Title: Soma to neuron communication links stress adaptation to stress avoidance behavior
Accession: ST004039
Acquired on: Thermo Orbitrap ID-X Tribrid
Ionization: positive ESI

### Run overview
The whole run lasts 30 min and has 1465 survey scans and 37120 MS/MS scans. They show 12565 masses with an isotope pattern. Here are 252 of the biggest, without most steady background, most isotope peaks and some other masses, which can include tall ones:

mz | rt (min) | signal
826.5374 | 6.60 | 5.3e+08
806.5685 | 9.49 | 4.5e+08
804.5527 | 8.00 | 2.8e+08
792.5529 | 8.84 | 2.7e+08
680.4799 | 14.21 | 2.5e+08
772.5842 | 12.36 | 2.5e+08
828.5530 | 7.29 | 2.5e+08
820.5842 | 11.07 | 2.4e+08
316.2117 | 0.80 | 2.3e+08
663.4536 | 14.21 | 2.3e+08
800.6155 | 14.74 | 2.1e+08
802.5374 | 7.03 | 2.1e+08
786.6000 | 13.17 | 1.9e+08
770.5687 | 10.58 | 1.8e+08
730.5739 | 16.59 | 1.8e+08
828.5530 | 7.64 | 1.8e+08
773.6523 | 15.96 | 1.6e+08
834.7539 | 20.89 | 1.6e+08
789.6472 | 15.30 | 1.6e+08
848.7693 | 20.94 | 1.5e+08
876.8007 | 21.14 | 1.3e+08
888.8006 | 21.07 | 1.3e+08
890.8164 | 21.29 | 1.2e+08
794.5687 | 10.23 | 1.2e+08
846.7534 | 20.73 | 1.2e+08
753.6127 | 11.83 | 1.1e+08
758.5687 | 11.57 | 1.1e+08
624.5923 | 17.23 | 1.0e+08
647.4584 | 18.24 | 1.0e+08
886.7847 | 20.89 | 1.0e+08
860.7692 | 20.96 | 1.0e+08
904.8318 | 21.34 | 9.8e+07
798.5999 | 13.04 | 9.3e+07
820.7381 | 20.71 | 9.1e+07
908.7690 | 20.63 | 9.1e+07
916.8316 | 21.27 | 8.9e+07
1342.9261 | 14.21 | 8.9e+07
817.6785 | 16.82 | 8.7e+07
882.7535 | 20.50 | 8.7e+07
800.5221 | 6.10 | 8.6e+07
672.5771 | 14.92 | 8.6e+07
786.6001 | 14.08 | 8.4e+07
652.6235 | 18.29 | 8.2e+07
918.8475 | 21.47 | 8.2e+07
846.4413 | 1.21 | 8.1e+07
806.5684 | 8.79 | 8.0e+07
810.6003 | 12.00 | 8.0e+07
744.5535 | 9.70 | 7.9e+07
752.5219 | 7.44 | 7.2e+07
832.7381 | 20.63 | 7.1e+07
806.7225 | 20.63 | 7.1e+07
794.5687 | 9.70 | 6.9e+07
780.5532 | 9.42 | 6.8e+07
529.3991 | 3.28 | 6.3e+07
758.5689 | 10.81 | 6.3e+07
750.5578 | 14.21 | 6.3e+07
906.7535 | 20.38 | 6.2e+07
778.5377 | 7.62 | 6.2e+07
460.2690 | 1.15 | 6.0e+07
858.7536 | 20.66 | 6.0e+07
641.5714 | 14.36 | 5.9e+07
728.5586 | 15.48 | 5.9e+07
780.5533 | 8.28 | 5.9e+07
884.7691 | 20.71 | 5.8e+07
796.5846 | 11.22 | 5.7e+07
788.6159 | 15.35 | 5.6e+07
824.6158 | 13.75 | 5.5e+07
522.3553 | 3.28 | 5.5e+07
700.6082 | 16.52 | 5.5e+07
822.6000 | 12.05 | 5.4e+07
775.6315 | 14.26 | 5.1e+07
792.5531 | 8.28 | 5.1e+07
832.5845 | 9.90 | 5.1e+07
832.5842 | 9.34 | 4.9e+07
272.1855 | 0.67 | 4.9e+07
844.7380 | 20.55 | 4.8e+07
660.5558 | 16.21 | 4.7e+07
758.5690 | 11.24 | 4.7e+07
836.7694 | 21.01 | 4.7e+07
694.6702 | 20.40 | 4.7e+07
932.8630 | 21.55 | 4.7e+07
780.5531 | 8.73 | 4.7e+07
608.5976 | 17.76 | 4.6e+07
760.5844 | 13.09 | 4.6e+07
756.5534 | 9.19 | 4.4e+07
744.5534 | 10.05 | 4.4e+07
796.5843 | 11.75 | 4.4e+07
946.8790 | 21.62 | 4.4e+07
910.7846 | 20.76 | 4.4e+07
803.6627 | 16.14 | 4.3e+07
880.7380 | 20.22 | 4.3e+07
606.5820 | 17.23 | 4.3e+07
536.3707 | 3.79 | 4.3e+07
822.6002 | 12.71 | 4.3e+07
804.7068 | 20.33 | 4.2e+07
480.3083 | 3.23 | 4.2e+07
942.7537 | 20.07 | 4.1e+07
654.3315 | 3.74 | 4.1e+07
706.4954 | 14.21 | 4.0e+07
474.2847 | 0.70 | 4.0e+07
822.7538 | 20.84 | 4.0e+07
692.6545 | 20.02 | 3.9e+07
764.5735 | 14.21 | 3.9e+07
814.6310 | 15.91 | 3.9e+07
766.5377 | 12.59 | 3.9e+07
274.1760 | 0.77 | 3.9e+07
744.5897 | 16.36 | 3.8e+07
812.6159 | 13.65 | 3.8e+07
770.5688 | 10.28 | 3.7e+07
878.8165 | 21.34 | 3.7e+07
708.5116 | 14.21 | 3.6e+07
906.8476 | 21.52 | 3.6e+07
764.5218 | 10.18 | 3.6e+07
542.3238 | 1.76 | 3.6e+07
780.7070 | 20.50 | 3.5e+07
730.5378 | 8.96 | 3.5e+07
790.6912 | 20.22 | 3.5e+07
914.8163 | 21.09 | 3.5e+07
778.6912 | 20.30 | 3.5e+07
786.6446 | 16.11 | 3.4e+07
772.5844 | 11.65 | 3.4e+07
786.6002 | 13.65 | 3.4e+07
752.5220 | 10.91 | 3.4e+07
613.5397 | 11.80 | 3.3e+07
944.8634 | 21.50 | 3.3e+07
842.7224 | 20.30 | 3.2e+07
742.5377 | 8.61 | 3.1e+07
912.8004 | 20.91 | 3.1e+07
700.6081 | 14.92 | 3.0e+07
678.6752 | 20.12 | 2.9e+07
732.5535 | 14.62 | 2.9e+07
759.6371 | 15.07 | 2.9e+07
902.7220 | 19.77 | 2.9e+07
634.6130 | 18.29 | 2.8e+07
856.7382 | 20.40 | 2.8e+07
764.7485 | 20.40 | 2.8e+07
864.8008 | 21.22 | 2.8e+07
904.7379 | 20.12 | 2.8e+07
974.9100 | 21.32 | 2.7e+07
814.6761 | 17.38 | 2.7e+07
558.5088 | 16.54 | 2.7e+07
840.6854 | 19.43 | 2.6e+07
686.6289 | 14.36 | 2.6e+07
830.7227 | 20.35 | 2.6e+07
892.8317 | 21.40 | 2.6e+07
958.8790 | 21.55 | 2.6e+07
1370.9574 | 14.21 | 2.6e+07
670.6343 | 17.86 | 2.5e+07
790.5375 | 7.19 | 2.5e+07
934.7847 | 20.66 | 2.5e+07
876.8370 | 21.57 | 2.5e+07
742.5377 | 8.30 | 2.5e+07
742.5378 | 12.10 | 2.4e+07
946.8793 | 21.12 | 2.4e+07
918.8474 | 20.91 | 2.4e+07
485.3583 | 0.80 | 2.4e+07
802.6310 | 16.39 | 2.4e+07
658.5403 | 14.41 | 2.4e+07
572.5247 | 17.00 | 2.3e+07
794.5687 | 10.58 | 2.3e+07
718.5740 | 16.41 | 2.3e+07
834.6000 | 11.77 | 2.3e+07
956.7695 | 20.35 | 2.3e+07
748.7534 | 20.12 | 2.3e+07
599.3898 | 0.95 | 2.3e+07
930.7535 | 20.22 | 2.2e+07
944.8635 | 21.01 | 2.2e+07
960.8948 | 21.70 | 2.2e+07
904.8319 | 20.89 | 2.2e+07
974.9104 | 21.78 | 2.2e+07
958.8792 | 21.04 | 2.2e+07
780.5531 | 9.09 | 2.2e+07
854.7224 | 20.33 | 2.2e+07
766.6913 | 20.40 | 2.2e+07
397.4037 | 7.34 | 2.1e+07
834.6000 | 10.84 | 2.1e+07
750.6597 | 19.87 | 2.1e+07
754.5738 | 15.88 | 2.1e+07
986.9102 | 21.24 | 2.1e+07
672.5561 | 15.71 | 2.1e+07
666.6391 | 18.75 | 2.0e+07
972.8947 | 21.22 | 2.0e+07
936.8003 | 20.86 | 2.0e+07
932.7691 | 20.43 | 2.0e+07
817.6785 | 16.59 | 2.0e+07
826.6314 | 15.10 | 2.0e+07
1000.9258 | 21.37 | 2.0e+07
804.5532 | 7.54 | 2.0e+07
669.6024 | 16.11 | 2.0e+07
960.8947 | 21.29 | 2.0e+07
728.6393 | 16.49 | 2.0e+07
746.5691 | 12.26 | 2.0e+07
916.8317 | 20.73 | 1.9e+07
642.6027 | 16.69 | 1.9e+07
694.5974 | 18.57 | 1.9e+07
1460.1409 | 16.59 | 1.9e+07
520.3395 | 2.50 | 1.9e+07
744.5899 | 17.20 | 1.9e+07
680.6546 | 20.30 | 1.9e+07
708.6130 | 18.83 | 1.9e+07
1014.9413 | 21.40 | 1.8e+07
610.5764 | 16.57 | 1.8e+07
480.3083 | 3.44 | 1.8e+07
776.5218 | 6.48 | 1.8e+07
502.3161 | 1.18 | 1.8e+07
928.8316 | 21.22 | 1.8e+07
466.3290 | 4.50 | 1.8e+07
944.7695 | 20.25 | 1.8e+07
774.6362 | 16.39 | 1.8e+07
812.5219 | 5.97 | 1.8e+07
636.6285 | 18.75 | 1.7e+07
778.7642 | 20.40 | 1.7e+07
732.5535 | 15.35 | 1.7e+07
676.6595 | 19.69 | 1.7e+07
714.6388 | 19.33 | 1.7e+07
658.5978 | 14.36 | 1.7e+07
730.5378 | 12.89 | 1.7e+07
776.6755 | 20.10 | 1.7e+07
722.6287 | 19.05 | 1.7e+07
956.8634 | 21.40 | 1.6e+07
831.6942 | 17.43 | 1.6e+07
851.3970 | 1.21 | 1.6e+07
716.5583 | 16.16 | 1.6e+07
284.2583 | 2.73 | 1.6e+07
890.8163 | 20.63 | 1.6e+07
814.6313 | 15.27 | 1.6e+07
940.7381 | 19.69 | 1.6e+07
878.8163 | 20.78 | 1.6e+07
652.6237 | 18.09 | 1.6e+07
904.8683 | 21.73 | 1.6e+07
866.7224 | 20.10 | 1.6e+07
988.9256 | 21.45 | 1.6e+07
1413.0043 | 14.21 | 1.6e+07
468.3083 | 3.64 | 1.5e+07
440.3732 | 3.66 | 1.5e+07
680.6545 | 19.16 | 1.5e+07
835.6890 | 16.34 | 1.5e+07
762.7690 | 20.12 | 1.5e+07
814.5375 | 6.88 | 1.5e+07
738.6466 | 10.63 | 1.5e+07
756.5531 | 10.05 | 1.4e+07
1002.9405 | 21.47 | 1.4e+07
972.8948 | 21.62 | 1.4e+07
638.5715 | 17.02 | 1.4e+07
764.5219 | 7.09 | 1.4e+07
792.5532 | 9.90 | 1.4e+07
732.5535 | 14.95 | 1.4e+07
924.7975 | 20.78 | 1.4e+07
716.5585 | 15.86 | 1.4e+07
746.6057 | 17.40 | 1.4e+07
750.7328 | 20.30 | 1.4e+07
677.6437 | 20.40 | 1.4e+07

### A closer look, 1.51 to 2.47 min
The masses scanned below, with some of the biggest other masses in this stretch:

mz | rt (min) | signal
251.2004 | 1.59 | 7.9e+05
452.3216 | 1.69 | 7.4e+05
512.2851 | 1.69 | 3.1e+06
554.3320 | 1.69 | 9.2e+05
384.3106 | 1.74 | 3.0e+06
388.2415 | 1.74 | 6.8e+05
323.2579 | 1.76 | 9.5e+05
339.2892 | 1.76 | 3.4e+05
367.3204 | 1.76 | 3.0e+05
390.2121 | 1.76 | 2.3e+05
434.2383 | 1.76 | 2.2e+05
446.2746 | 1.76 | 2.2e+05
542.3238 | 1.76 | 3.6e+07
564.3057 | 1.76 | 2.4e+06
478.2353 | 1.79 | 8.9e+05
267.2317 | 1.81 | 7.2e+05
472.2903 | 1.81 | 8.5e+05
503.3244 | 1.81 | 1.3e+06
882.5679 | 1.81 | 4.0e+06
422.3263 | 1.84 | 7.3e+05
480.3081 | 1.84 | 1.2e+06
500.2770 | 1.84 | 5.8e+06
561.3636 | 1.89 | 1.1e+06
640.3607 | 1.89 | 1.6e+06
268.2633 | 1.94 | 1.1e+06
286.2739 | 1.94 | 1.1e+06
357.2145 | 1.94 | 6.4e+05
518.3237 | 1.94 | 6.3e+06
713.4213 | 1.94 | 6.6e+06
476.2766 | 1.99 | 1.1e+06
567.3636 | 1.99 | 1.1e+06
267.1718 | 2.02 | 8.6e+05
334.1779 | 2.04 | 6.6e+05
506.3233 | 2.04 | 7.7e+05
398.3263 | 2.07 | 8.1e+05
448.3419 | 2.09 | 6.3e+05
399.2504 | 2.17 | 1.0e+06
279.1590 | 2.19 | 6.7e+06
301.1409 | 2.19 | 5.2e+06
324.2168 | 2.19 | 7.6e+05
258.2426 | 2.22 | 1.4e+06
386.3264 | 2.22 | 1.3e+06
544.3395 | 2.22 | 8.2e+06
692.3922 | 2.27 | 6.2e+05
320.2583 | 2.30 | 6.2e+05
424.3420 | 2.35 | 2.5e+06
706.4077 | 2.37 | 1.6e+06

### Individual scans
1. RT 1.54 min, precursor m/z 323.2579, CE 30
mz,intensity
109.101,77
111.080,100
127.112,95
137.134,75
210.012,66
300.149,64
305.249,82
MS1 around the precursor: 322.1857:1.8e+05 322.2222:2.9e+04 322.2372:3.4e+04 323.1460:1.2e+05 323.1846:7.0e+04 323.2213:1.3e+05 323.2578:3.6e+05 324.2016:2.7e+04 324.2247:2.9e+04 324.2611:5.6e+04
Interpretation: Best ion formula, uncertain: C20H35O3+. The spectrum may be mixed.

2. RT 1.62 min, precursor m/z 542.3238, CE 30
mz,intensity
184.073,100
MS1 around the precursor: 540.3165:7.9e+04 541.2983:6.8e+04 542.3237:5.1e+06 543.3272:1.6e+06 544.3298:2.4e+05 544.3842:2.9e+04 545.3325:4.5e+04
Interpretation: The ion is C28H49NO7P+.
Peak assignments: m/z 184.073 C5H15NO4P+

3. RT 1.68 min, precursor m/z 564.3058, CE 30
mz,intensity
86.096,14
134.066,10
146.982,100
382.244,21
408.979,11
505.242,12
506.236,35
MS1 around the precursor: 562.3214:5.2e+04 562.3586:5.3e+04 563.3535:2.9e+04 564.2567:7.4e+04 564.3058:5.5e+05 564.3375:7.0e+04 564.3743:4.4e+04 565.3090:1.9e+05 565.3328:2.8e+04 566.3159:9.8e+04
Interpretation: The ion is C28H48NNaO7P+. Class: Glycerophospholipids. Another ion of the same compound would help confirm this.
Peak assignments: m/z 86.096 C5H12N+; m/z 146.982 C2H5NaO4P+

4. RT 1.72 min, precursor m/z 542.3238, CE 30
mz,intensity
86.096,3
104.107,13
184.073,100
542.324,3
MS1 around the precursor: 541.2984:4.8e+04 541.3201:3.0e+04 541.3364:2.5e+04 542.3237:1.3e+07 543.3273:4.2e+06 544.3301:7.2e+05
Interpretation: LPC 20:5, C28H48NO7P, [M+H]+; lysophosphatidylcholine by its class-specific fragments. The chain is known only by its carbons and double bonds.
Peak assignments: m/z 104.107 C5H14NO+; m/z 184.073 C5H15NO4P+; m/z 542.324 C28H49NO7P+ (precursor)

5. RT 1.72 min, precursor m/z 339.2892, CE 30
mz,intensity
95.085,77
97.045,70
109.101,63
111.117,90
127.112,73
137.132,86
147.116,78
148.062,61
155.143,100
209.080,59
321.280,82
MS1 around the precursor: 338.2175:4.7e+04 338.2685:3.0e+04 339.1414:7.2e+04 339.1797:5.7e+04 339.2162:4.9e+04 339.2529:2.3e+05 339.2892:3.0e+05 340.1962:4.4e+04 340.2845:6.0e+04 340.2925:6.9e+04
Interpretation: The ion is C21H39O3+.
Peak assignments: m/z 95.085 C7H11+; m/z 109.101 C8H13+; m/z 111.117 C8H15+; m/z 127.112 C8H15O+; m/z 137.132 C10H17+; m/z 147.116 C11H15+; m/z 155.143 C10H19O+

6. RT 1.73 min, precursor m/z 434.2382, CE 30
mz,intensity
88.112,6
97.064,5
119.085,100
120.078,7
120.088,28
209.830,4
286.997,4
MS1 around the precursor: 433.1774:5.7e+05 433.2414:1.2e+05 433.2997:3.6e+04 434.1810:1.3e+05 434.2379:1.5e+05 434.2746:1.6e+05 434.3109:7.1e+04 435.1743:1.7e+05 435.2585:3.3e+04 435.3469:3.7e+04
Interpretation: Small ions: 119.085 C9H11+, 97.064 C6H9O+, 88.112 C5H14N+. Tentative formulas, best first: C20H36NO9+, score 0.45. The spectrum may be mixed.

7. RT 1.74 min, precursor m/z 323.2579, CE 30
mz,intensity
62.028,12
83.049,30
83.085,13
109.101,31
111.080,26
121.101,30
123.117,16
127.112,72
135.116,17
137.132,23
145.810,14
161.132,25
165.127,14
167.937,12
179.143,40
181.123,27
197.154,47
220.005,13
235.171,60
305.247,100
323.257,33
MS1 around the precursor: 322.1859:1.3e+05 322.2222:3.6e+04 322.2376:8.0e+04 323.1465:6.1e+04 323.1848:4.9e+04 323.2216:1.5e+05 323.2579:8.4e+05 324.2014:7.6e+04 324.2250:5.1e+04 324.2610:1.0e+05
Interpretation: The ion is C20H35O3+.
Peak assignments: m/z 83.049 C5H7O+; m/z 83.085 C6H11+; m/z 109.101 C8H13+; m/z 111.080 C7H11O+; m/z 121.101 C9H13+; m/z 123.117 C9H15+; m/z 127.112 C8H15O+; m/z 135.116 C10H15+; m/z 137.132 C10H17+; m/z 161.132 C12H17+; m/z 165.127 C11H17O+; m/z 179.143 C12H19O+; m/z 181.123 C11H17O2+; m/z 305.247 C20H33O2+; m/z 323.257 C20H35O3+ (precursor)

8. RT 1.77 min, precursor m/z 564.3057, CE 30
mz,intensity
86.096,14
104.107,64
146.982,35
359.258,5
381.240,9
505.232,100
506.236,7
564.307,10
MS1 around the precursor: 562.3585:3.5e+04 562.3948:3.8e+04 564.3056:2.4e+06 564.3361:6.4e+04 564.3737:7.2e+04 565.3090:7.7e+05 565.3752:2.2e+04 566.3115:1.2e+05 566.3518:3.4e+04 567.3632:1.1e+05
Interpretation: Comes out with scan 4, and together they fit one molecule, C28H48NO7P, as [M+H]+ there and [M+Na]+ here. Likely the lipid LPC 20:5 (C28H48NO7P, [M+Na]+).
Peak assignments: m/z 86.096 C5H12N+; m/z 104.107 C5H14NO+; m/z 146.982 C2H5NaO4P+; m/z 359.258 C23H35O3+; m/z 505.232 C25H39NaO7P+; m/z 564.307 C28H48NNaO7P+ (precursor)

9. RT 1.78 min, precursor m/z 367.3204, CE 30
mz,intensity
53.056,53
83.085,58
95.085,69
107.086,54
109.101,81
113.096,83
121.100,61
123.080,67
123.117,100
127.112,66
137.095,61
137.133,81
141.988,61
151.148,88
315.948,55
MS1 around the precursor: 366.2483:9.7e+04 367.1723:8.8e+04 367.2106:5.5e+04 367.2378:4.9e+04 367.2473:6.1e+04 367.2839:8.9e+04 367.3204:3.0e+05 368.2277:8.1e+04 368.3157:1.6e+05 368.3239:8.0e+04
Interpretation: Best ion formula, uncertain: C23H43O3+. The spectrum may be mixed.
Peak assignments: m/z 83.085 C6H11+; m/z 95.085 C7H11+; m/z 107.086 C8H11+; m/z 109.101 C8H13+; m/z 113.096 C7H13O+; m/z 121.100 C9H13+; m/z 123.080 C8H11O+; m/z 123.117 C9H15+; m/z 127.112 C8H15O+; m/z 137.095 C9H13O+; m/z 137.133 C10H17+; m/z 151.148 C11H19+
Chance of each structure for C23H42O3 [M+H]+: 10% CC(=O)OCCC(C)CCCC1C(C)(O)CCC2C(C)(C)CCCC21C (in silico); 90% something else

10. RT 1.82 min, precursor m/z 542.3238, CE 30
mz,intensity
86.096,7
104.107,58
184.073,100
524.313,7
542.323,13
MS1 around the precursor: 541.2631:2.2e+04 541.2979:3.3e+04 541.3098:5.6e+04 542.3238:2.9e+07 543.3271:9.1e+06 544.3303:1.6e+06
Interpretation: lysophosphatidylcholine; LPC 20:5; C28H48NO7P; [M+H]+.
Peak assignments: m/z 86.096 C5H12N+; m/z 104.107 C5H14NO+; m/z 184.073 C5H15NO4P+; m/z 524.313 C28H47NO6P+; m/z 542.323 C28H49NO7P+ (precursor)

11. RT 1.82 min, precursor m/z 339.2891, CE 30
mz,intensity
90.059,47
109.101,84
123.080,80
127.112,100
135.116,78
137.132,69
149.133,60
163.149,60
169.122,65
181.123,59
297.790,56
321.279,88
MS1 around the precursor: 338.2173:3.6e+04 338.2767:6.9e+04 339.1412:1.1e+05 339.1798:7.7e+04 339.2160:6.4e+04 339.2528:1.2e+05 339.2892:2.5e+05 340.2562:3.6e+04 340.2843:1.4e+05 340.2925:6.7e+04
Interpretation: C21H39O3+; most likely C21H38O3 as [M+H]+. No structure assigned.
Peak assignments: m/z 109.101 C8H13+; m/z 123.080 C8H11O+; m/z 127.112 C8H15O+; m/z 135.116 C10H15+; m/z 137.132 C10H17+; m/z 149.133 C11H17+; m/z 169.122 C10H17O2+; m/z 181.123 C11H17O2+; m/z 321.279 C21H37O2+
Chance of each structure for C21H38O3 [M+H]+: 17% COC(=O)CC(C)CCC1C(C)(O)CCC2C(C)(C)CCCC21C; 9% CC(CCOC=O)CCC1C(C)(O)CCC2C(C)(C)CCCC21C; 5% COC(=O)CC(C)CCC1(C)C(C)CCC2(C)C1CCCC2(C)O; 5% COCOC=C(C)CCC1C(C)(O)CCC2C(C)(C)CCCC21C; 64% something else

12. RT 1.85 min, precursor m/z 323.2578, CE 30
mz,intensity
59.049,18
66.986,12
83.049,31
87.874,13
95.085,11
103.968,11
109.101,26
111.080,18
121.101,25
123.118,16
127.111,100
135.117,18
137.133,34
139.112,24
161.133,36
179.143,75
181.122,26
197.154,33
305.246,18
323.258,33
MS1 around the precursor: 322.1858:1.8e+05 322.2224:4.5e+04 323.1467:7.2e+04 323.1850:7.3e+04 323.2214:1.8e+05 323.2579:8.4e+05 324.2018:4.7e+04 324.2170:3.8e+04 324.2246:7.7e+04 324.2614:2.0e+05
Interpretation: The ion is C20H35O3+.
Peak assignments: m/z 59.049 C3H7O+; m/z 83.049 C5H7O+; m/z 95.085 C7H11+; m/z 109.101 C8H13+; m/z 111.080 C7H11O+; m/z 121.101 C9H13+; m/z 127.111 C8H15O+; m/z 135.117 C10H15+; m/z 137.133 C10H17+; m/z 139.112 C9H15O+; m/z 161.133 C12H17+; m/z 179.143 C12H19O+; m/z 181.122 C11H17O2+; m/z 197.154 C12H21O2+; m/z 305.246 C20H33O2+; m/z 323.258 C20H35O3+ (precursor)

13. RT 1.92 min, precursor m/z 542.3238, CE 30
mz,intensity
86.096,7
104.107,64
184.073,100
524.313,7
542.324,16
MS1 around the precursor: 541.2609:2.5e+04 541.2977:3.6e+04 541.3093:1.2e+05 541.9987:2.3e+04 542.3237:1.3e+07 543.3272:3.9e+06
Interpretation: Level 3: LPC 20:5 | C28H48NO7P | [M+H]+.
Peak assignments: m/z 86.096 C5H12N+; m/z 104.107 C5H14NO+; m/z 184.073 C5H15NO4P+; m/z 524.313 C28H47NO6P+; m/z 542.324 C28H49NO7P+ (precursor)

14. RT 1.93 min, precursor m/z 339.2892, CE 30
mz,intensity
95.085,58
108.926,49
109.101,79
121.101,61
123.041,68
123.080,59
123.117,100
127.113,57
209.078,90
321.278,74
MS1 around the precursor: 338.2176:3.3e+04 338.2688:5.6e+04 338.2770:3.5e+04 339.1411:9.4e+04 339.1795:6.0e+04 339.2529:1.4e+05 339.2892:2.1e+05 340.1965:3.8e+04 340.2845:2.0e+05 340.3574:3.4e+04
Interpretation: The ion is C21H39O3+. May be an in-source fragment.
Peak assignments: m/z 95.085 C7H11+; m/z 109.101 C8H13+; m/z 121.101 C9H13+; m/z 123.080 C8H11O+; m/z 123.117 C9H15+; m/z 321.278 C21H37O2+

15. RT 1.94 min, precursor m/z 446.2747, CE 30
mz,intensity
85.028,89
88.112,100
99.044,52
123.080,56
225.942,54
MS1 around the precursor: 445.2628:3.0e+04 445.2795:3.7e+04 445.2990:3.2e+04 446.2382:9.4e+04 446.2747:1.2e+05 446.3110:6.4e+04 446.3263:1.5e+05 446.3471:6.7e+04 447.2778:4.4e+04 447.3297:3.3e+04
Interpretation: Best ion formula, uncertain: C22H40NO8+. The spectrum may be mixed.
Peak assignments: m/z 85.028 C4H5O2+; m/z 88.112 C5H14N+; m/z 99.044 C5H7O2+; m/z 123.080 C8H11O+

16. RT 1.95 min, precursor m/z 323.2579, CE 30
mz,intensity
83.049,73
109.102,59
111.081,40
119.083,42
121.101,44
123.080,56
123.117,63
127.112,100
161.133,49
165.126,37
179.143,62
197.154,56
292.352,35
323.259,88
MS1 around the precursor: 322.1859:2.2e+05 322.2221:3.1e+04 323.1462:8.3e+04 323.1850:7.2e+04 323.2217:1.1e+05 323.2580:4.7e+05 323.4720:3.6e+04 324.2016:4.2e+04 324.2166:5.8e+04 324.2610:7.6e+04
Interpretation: Best ion formula, uncertain: C20H35O3+.
Peak assignments: m/z 83.049 C5H7O+; m/z 109.102 C8H13+; m/z 111.081 C7H11O+; m/z 121.101 C9H13+; m/z 123.080 C8H11O+; m/z 123.117 C9H15+; m/z 127.112 C8H15O+; m/z 161.133 C12H17+; m/z 179.143 C12H19O+; m/z 323.259 C20H35O3+ (precursor)

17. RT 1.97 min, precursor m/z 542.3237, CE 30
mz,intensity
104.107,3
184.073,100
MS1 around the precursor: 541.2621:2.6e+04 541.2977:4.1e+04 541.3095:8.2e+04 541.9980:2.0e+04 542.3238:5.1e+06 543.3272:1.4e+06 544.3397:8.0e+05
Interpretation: Fragments are those of a lysophosphatidylcholine. Mass fits LPC 20:5, C28H48NO7P, as [M+H]+.
Peak assignments: m/z 184.073 C5H15NO4P+

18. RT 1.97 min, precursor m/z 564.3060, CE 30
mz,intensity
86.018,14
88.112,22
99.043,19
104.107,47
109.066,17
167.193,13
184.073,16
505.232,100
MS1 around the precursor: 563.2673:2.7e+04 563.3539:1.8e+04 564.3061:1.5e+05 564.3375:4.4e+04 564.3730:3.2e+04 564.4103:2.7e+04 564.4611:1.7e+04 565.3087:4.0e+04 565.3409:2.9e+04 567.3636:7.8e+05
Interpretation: This mass peaks at the same time as that of scan 4, and together they fit one molecule, C28H48NO7P, as [M+H]+ there and [M+Na]+ here. A weak lead: LPC 20:5, C28H48NO7P, [M+Na]+. A better scan would help confirm this.
Peak assignments: m/z 88.112 C5H14N+; m/z 99.043 C5H7O2+; m/z 104.107 C5H14NO+; m/z 505.232 C25H39NaO7P+

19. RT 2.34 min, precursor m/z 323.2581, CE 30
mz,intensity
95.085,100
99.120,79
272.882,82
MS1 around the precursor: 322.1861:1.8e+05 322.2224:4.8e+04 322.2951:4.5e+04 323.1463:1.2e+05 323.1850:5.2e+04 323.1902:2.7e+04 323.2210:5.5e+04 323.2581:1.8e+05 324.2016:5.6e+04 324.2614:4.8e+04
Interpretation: The ion is C20H35O3+. A better scan would help confirm this. The spectrum may be mixed.

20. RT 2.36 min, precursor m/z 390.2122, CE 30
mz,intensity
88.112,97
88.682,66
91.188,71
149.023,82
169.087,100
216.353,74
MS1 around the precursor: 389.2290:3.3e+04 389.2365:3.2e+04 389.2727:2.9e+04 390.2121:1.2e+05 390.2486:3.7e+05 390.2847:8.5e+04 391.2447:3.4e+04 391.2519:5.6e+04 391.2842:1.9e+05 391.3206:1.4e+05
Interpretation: Best ion formula, uncertain: C18H32NO8+. A better scan would help confirm this. The spectrum may be mixed.

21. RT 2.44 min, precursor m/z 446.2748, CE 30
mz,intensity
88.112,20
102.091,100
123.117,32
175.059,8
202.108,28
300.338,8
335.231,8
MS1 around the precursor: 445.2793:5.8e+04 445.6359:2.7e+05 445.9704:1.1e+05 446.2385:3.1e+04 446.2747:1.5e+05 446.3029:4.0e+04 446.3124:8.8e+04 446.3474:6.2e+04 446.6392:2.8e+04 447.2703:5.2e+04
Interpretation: Small ions: 123.117 C9H15+, 102.091 C5H12NO+, 88.112 C5H14N+. The spectrum may be mixed.

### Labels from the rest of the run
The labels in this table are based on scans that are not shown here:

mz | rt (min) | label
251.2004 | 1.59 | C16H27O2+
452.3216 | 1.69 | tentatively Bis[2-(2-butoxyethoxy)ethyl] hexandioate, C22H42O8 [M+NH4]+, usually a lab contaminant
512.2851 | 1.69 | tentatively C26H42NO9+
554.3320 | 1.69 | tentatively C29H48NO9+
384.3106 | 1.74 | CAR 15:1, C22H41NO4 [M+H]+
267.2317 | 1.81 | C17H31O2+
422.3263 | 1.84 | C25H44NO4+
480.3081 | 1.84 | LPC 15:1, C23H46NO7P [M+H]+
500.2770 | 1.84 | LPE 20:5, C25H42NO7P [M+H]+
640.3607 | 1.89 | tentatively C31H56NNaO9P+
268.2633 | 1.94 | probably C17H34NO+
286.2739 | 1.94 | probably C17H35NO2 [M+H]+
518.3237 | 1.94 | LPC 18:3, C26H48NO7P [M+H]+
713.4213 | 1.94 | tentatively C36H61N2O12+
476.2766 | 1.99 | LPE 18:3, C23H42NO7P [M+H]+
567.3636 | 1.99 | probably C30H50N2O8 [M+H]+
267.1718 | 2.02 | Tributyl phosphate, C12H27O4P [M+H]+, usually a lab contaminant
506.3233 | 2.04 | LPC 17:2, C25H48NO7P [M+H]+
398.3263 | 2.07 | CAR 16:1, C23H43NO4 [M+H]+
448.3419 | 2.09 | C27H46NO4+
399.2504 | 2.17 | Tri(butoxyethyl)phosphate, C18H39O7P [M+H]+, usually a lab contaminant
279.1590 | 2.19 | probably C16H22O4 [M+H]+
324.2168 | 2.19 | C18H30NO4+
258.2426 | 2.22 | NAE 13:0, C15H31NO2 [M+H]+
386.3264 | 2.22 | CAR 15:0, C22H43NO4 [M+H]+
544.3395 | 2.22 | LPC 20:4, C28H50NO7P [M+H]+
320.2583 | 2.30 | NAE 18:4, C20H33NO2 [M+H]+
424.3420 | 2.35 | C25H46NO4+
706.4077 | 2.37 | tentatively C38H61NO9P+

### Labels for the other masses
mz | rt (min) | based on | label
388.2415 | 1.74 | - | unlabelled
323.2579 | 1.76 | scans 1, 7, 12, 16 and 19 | tentatively C20H35O3+ (the spectrum may be mixed)
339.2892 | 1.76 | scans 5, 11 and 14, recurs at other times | probably C21H38O3 [M+H]+ (perhaps background, or a peak's tail)
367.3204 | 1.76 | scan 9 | tentatively C23H43O3+ (the spectrum may be mixed)
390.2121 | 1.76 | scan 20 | tentatively C18H32NO8+ (the spectrum may be mixed)
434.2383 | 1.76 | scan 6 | unlabelled
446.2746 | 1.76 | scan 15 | tentatively C22H40NO8+ (the spectrum may be mixed)
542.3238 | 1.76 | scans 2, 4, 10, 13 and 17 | LPC 20:5, C28H48NO7P [M+H]+
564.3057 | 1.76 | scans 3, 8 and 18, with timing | probably [M+Na]+ of the molecule that gives 542.3238 (LPC 20:5)
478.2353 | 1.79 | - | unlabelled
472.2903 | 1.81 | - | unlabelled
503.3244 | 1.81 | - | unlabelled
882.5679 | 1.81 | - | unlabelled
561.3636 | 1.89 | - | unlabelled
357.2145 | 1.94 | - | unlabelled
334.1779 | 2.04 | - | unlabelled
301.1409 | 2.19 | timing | probably [M+Na]+ of the molecule that gives 279.1590 (C16H22O4)
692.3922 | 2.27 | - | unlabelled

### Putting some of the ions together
- At 1.76 min, 2 masses probably come from one molecule, LPC 20:5 (C28H48NO7P): 542.3238 [M+H]+ and 564.3057 [M+Na]+.
- At 2.19 min, 2 masses probably come from one molecule, C16H22O4: 279.1590 [M+H]+ and 301.1409 [M+Na]+.